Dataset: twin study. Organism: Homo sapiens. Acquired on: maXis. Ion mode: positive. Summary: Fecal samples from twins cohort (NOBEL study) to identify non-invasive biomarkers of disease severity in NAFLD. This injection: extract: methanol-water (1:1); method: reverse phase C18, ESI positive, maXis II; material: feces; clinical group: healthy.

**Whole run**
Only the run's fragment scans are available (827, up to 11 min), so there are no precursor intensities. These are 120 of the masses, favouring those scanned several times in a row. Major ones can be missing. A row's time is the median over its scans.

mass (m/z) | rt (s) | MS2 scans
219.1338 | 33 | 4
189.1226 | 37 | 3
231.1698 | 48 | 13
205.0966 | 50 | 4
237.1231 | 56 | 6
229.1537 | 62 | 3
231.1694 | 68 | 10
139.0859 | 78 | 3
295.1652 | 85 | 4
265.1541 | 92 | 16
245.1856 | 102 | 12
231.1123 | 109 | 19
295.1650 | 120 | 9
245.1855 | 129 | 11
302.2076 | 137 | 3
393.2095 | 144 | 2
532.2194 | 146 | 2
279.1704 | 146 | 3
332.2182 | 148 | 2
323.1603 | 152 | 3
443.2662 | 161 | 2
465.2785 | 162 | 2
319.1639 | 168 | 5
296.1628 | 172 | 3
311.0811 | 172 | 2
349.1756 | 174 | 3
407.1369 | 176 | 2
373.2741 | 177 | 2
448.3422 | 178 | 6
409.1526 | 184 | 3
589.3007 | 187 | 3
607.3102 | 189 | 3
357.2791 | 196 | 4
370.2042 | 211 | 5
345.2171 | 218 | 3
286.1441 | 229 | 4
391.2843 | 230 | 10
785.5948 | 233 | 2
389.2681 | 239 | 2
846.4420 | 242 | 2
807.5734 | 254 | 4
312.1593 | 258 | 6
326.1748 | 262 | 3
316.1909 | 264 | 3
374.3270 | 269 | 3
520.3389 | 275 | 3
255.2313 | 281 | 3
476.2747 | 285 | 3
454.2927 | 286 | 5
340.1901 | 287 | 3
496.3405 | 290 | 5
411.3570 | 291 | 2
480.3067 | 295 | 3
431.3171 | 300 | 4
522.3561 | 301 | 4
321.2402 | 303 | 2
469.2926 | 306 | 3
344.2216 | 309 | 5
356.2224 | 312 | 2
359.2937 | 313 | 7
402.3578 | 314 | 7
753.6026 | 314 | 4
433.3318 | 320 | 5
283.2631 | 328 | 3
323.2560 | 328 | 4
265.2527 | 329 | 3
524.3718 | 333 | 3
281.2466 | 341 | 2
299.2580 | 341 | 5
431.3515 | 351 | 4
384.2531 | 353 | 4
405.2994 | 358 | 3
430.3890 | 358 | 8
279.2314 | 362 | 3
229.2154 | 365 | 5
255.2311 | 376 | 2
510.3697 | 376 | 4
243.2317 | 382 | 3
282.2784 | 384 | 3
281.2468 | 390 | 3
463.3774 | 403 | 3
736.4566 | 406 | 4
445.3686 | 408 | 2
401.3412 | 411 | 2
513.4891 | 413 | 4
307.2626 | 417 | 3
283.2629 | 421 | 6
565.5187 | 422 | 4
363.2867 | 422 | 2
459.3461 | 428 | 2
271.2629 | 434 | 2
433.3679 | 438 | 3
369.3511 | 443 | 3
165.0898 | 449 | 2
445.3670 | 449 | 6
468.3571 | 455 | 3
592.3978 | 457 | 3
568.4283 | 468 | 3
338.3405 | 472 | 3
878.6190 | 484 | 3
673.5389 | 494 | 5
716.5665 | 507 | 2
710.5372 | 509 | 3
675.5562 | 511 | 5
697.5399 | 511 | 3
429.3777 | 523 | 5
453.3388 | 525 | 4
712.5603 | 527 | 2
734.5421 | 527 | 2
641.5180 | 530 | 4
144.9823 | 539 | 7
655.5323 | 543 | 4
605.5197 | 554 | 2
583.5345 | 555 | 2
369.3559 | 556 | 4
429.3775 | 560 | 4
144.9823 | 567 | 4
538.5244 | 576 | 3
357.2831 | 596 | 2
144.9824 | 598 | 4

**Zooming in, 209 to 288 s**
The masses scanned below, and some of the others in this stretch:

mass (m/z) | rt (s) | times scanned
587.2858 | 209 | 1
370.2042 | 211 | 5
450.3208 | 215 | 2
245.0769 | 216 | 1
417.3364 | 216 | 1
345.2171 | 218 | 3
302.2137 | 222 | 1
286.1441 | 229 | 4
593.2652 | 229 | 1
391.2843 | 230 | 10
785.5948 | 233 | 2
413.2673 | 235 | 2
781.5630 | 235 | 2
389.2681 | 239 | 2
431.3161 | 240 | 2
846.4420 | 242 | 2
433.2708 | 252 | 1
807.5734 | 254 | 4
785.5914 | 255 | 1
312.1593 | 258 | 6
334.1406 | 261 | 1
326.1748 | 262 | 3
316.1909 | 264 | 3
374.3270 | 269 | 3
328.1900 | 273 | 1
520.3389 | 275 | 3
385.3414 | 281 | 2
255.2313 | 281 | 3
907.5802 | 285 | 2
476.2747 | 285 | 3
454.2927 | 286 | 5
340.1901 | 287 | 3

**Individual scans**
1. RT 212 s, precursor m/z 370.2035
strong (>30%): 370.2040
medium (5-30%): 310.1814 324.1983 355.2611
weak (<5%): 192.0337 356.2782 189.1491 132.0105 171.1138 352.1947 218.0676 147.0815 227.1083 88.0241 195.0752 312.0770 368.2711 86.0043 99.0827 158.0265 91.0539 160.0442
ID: Tentative composition C19H32NO4S+. This scan alone may not settle the call. (p = 0.78).
Peak formulas, by exact mass: 91.0539: C7H7+; 132.0105: C4H6NO2S+; 158.0265: C6H8NO2S+; 189.1491: C13H19N+•; 227.1083: C12H19O2S+ (C7H13NO2 lost); 310.1814: C17H28NO2S+ (C2H4O2 lost); 324.1983: C18H30NO2S+ (CH2O2 lost); 370.2040: precursor

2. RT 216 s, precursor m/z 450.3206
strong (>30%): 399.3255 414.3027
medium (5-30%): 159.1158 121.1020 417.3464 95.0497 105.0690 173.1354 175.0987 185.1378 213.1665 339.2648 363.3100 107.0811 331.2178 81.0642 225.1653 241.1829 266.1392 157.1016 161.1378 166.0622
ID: Composition C26H44NO5+; not identified further. Some main peaks are unassigned, so the spectrum may be mixed.

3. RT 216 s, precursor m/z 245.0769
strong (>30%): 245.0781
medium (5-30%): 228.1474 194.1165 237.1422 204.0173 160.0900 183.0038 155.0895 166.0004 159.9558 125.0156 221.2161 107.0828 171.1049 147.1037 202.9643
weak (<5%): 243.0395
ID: Tentative composition C12H14NaO4+. This ion alone may not settle the call.

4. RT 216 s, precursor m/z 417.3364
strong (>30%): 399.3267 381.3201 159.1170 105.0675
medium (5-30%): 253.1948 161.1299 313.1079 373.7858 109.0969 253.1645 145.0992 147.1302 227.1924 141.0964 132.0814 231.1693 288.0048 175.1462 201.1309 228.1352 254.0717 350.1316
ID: Composition C27H45O3+; not identified further. This scan alone may not settle the call. Some main peaks are unassigned, so the spectrum may be mixed.

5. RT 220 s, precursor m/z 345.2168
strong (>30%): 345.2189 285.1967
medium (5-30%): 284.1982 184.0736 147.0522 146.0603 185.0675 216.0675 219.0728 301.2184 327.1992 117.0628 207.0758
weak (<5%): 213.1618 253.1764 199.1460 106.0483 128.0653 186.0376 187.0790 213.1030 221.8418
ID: Fragments with one fitting formula: 106.0483 C3H8NO3+.

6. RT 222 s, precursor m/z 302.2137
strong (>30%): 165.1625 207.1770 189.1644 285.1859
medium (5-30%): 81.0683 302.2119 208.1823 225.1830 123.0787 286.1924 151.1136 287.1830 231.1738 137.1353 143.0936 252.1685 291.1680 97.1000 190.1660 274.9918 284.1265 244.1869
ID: Mass differences fit NH3 to 285.1859. Fragments with one fitting formula: 165.1625 C12H21+, 97.1000 C7H13+.

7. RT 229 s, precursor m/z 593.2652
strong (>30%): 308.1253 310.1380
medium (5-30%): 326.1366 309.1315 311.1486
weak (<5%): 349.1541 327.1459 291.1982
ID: Tentative composition C34H38N2NaO6+. This scan alone may not settle the call. (p = 0.69).
Peak formulas, by exact mass: 310.1380: C17H21NNaO3+; 326.1366: C19H20NO4+

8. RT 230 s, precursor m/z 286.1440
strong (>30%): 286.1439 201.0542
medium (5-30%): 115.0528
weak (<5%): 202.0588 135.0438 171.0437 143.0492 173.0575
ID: [M+H]+ of Piperine (C17H19NO3); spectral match. O=C(C=CC=Cc1ccc2c(c1)OCO2)N1CCCCC1. Belongs to Alkaloids and derivatives.
Peak formulas, by exact mass: 115.0528: C9H7+ (C8H13NO3 lost); 135.0438: C8H7O2+ (C9H13NO lost); 143.0492: C10H7O+ (C7H13NO2 lost); 171.0437: C11H7O2+ (C6H13NO lost); 201.0542: C12H9O3+ (piece *C(=O)C=CC=Cc1ccc2c(c1)OCO2); 286.1439: precursor

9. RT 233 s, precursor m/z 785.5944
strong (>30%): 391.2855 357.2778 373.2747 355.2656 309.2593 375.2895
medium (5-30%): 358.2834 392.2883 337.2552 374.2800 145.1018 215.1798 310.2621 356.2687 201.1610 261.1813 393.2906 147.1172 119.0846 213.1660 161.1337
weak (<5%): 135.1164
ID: Tentative composition C48H81O8+.

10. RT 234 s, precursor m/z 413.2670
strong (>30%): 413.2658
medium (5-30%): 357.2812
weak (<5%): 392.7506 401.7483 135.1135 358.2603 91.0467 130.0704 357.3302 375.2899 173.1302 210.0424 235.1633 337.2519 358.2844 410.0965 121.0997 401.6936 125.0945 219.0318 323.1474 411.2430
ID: Tentative composition C24H38NaO4+. This scan alone may not settle the call.

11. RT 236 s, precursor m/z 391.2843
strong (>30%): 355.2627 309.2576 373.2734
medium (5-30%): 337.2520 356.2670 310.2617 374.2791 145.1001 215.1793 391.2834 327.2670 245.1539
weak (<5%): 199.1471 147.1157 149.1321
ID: Neutral formula C24H38O4 ([M+H]+); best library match 12-Ketolithocholic acid, SMILES CC(CCC(=O)O)C1CCC2C3CCC4CC(O)CCC4(C)C3CC(=O)C12C. Compound class: Lipids and lipid-like molecules > Steroids and steroid derivatives.
Peak formulas, by exact mass: 145.1001: C11H13+; 149.1321: C11H17+; 199.1471: C15H19+ (C9H20O4 lost); 215.1793: C16H23+ (C8H16O4 lost); 309.2576: C23H33+; 327.2670: C23H35O+ (CH2O2 + H2O lost); 337.2520: C24H33O+ (3 H2O lost); 355.2627: C24H35O2+ (2 H2O lost); 373.2734: C24H37O3+ (H2O lost); 391.2834: precursor

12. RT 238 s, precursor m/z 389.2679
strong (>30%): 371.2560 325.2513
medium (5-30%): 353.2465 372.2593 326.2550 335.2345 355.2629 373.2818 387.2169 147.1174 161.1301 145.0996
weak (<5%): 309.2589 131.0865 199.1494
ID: Tentatively 3,12-Diketocholanic acid, CC(CCC(=O)O)C1CCC2C3CCC4CC(=O)CCC4(C)C3CC(=O)C12C or a related isomer (C24H36O4, [M+H]+). (p = 0.50). Likely class: Steroids and steroid derivatives.
Ranked candidates for C24H36O4 [M+H]+: 32% 3,12-Diketocholanic acid, CC(CCC(=O)O)C1CCC2C3CCC4CC(=O)CCC4(C)C3CC(=O)C12C; 5% 7,12-Dioxo-5beta-cholan-24-oic acid, CC(CCC(=O)O)C1CCC2C3C(=O)CC4CCCCC4(C)C3CC(=O)C12C; 63% not listed
Peak formulas, by exact mass: 145.0996: C11H13+; 325.2513: C23H33O+ (CH2O2 + H2O lost); 335.2345: C24H31O+ (3 H2O lost); 353.2465: C24H33O2+ (2 H2O lost); 371.2560: C24H35O3+ (H2O lost)

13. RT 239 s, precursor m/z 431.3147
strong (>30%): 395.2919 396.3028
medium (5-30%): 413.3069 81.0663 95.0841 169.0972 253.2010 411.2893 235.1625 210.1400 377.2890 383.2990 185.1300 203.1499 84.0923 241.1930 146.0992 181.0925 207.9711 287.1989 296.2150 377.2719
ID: Composition C27H43O4+; not identified further.

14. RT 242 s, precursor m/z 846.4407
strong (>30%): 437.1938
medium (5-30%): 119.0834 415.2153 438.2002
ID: Tentatively Dimethyldibenzylidene sorbitol, Cc1ccc(C2OC3COC(c4ccc(C)c(C)c4)OC3C(C(O)CO)O2)cc1C or a related isomer (C24H30O6, [2M+NH4]+). This ion alone may not settle the call. (p = 0.64).
Peak formulas, by exact mass: 415.2153: C17H35O11+; 437.1938: C26H29O6+; 438.2002: C26H30O6+•

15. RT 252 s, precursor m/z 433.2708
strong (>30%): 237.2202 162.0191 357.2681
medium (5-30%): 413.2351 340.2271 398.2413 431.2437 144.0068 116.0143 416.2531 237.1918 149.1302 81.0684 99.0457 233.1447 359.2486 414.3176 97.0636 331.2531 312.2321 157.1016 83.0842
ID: Fragments with one fitting formula: 83.0842 C6H11+.

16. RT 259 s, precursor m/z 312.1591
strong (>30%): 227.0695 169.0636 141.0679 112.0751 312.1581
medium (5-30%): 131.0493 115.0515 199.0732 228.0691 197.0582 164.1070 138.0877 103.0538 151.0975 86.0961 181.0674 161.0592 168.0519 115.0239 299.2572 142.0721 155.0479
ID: [M+H]+ of C19H21NO3; best candidate, uncertain: Piperettine, O=C(C=CC=CC=Cc1ccc2c(c1)OCO2)N1CCCCC1. (p = 0.69). Likely class: Benzodioxoles.
Ranked candidates for C19H21NO3 [M+H]+: 69% Piperettine, O=C(C=CC=CC=Cc1ccc2c(c1)OCO2)N1CCCCC1; 31% not listed
Peak formulas, by exact mass: 86.0961: C5H12N+; 103.0538: C8H7+; 112.0751: C6H10NO+; 131.0493: C9H7O+ (C10H15NO2 lost); 155.0479: C11H7O+ (C8H15NO2 lost); 161.0592: C10H9O2+ (C9H13NO lost); 164.1070: C10H14NO+ (C9H8O2 lost); 169.0636: C12H9O+ (C7H13NO2 lost); 197.0582: C13H9O2+ (C6H13NO lost); 199.0732: C13H11O2+ (C6H11NO lost); 227.0695: C14H11O3+ (C5H11N lost); 312.1581: precursor

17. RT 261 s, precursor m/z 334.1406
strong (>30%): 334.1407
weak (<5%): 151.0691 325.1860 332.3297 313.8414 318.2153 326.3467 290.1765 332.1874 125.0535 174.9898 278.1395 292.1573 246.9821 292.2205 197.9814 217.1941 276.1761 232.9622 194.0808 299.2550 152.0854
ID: Comes out with scan 16, and the two masses fit one molecule, C19H21NO3, as [M+H]+ there and [M+Na]+ here. So this ion is probably C19H21NNaO3+.

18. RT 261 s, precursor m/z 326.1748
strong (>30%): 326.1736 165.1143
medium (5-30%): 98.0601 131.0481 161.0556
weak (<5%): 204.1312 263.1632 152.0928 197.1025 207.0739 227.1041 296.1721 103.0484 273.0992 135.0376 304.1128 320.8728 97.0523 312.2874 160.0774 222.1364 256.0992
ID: Tentative composition C20H24NO3+.

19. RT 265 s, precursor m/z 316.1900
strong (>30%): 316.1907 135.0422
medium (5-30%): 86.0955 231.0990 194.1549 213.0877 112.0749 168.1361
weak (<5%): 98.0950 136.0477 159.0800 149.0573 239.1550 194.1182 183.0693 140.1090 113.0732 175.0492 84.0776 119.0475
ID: Likely piperettine, O=C(CCCCC=Cc1ccc2c(c1)OCO2)N1CCCCC1 (C19H25NO3, [M+H]+). (p = 0.76). Likely class: Benzodioxoles.
Ranked candidates for C19H25NO3 [M+H]+: 76% piperettine, O=C(CCCCC=Cc1ccc2c(c1)OCO2)N1CCCCC1; 24% not listed
Peak formulas, by exact mass: 86.0955: C5H12N+ (piece *N1CCCCC1); 98.0950: C6H12N+; 112.0749: C6H10NO+ (piece *C(=O)N1CCCCC1); 119.0475: C8H7O+ (C11H19NO2 lost); 135.0422: C8H7O2+ (C11H19NO lost); 159.0800: C11H11O+ (C8H15NO2 lost); 231.0990: C14H15O3+ (piece *C(=O)CCCCC=Cc1ccc2c(c1)OCO2); 316.1907: precursor

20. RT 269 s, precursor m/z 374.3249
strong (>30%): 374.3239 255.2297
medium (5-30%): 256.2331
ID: Tentative composition C21H44NO4+. This scan alone may not settle the call. (p = 0.88).
Peak formulas, by exact mass: 255.2297: C16H31O2+ (C5H13NO2 lost); 374.3239: precursor

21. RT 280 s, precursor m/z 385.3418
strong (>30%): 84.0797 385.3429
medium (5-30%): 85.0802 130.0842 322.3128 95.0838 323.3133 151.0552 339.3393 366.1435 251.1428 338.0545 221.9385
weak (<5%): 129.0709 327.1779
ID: Tentatively Lys-C16:0, CCCCCCCCCCCCCCCC(=O)NC(CCCCN)C(=O)O or a related isomer (C22H44N2O3, [M+H]+). (p = 0.54). Likely class: Carboxylic acids and derivatives. This scan alone may not settle the call.
Ranked candidates for C22H44N2O3 [M+H]+: 20% Lys-C16:0, CCCCCCCCCCCCCCCC(=O)NC(CCCCN)C(=O)O; 7% 2-amino-6-(hexadecanoylamino)hexanoic acid, CCCCCCCCCCCCCCCC(=O)NCCCCC(N)C(=O)O; 73% not listed
Peak formulas, by exact mass: 84.0797: C5H10N+; 385.3429: precursor

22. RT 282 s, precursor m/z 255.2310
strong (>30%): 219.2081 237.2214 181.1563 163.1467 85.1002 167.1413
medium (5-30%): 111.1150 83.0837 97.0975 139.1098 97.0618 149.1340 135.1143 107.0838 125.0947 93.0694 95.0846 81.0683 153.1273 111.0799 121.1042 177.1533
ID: Composition C16H31O2+; not identified further. This scan alone may not settle the call.

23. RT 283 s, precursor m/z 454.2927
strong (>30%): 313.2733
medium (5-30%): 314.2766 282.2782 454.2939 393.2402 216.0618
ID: Lipid: LPE 16:0 (C21H44NO7P, [M+H]+). Branching and the place of the chain on the backbone are not determined.
Peak formulas, by exact mass: 216.0618: C5H15NO6P+; 282.2782: C18H36NO+ (C3H9O6P lost); 313.2733: C19H37O3+ (C2H8NO4P lost); 393.2402: C19H38O6P+ (C2H7NO lost); 454.2939: precursor

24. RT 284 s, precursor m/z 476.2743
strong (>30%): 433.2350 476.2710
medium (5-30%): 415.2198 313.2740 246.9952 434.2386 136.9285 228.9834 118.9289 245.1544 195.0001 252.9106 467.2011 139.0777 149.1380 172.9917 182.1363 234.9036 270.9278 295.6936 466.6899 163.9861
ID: Comes out with scan 23, and the two masses fit one molecule, C21H44NO7P, as [M+H]+ there and [M+Na]+ here. The ion is then C21H44NNaO7P+.

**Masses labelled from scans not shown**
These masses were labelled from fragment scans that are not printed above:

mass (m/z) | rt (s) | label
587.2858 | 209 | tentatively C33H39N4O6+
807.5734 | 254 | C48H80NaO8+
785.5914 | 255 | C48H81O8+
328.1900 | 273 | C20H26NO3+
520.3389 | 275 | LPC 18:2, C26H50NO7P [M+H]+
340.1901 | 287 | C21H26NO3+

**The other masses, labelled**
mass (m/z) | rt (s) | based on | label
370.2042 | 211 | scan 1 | tentatively C19H32NO4S+
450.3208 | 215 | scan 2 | probably C26H44NO5+ (the spectrum may be mixed)
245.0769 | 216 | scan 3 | tentatively C12H14NaO4+
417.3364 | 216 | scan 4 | probably C27H45O3+ (the spectrum may be mixed)
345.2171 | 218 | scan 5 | unknown
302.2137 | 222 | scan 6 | unknown
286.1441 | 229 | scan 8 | putatively Piperine, C17H19NO3 [M+H]+
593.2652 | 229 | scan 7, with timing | probably [2M+Na]+ of the molecule that gives 286.1441 (putatively Piperine)
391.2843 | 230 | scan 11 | putatively 12-Ketolithocholic acid, C24H38O4 [M+H]+
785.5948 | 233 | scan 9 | tentatively C48H81O8+
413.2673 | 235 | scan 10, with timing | probably [M+Na]+ of the molecule that gives 391.2843 (putatively 12-Ketolithocholic acid)
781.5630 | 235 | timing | probably [2M+H]+ of the molecule that gives 391.2843 (putatively 12-Ketolithocholic acid)
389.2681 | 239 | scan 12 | tentatively 3,12-Diketocholanic acid or an isomer, C24H36O4 [M+H]+
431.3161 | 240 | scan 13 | probably C27H43O4+
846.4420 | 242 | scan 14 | tentatively Dimethyldibenzylidene sorbitol or an isomer, C24H30O6 [2M+NH4]+
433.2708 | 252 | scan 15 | unknown
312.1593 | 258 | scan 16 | tentatively Piperettine, C19H21NO3 [M+H]+
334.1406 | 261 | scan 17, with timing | probably [M+Na]+ of the molecule that gives 312.1593 (tentatively Piperettine)
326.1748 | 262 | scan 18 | tentatively C20H24NO3+
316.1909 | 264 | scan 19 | likely piperettine, C19H25NO3 [M+H]+
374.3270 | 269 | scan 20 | tentatively C21H44NO4+
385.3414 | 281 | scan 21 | tentatively Lys-C16:0 or an isomer, C22H44N2O3 [M+H]+
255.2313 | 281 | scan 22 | probably C16H31O2+
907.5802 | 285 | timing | probably [2M+H]+ of the molecule that gives 454.2927 (LPE 16:0)
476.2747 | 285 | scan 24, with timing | probably [M+Na]+ of the molecule that gives 454.2927 (LPE 16:0)
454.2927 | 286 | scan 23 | LPE 16:0, C21H44NO7P [M+H]+

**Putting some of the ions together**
- At 229 s, 2 masses probably come from one molecule, putatively Piperine (C17H19NO3): 286.1441 [M+H]+ and 593.2652 [2M+Na]+.
- At 230 s, 3 masses probably come from one molecule, putatively 12-Ketolithocholic acid (C24H38O4): 391.2843 [M+H]+, 413.2673 [M+Na]+ and 781.5630 [2M+H]+.
- At 258 s, 2 masses probably come from one molecule, tentatively Piperettine (C19H21NO3): 312.1593 [M+H]+ and 334.1406 [M+Na]+.
- At 286 s, 3 masses probably come from one molecule, LPE 16:0 (C21H44NO7P): 454.2927 [M+H]+, 476.2747 [M+Na]+ and 907.5802 [2M+H]+.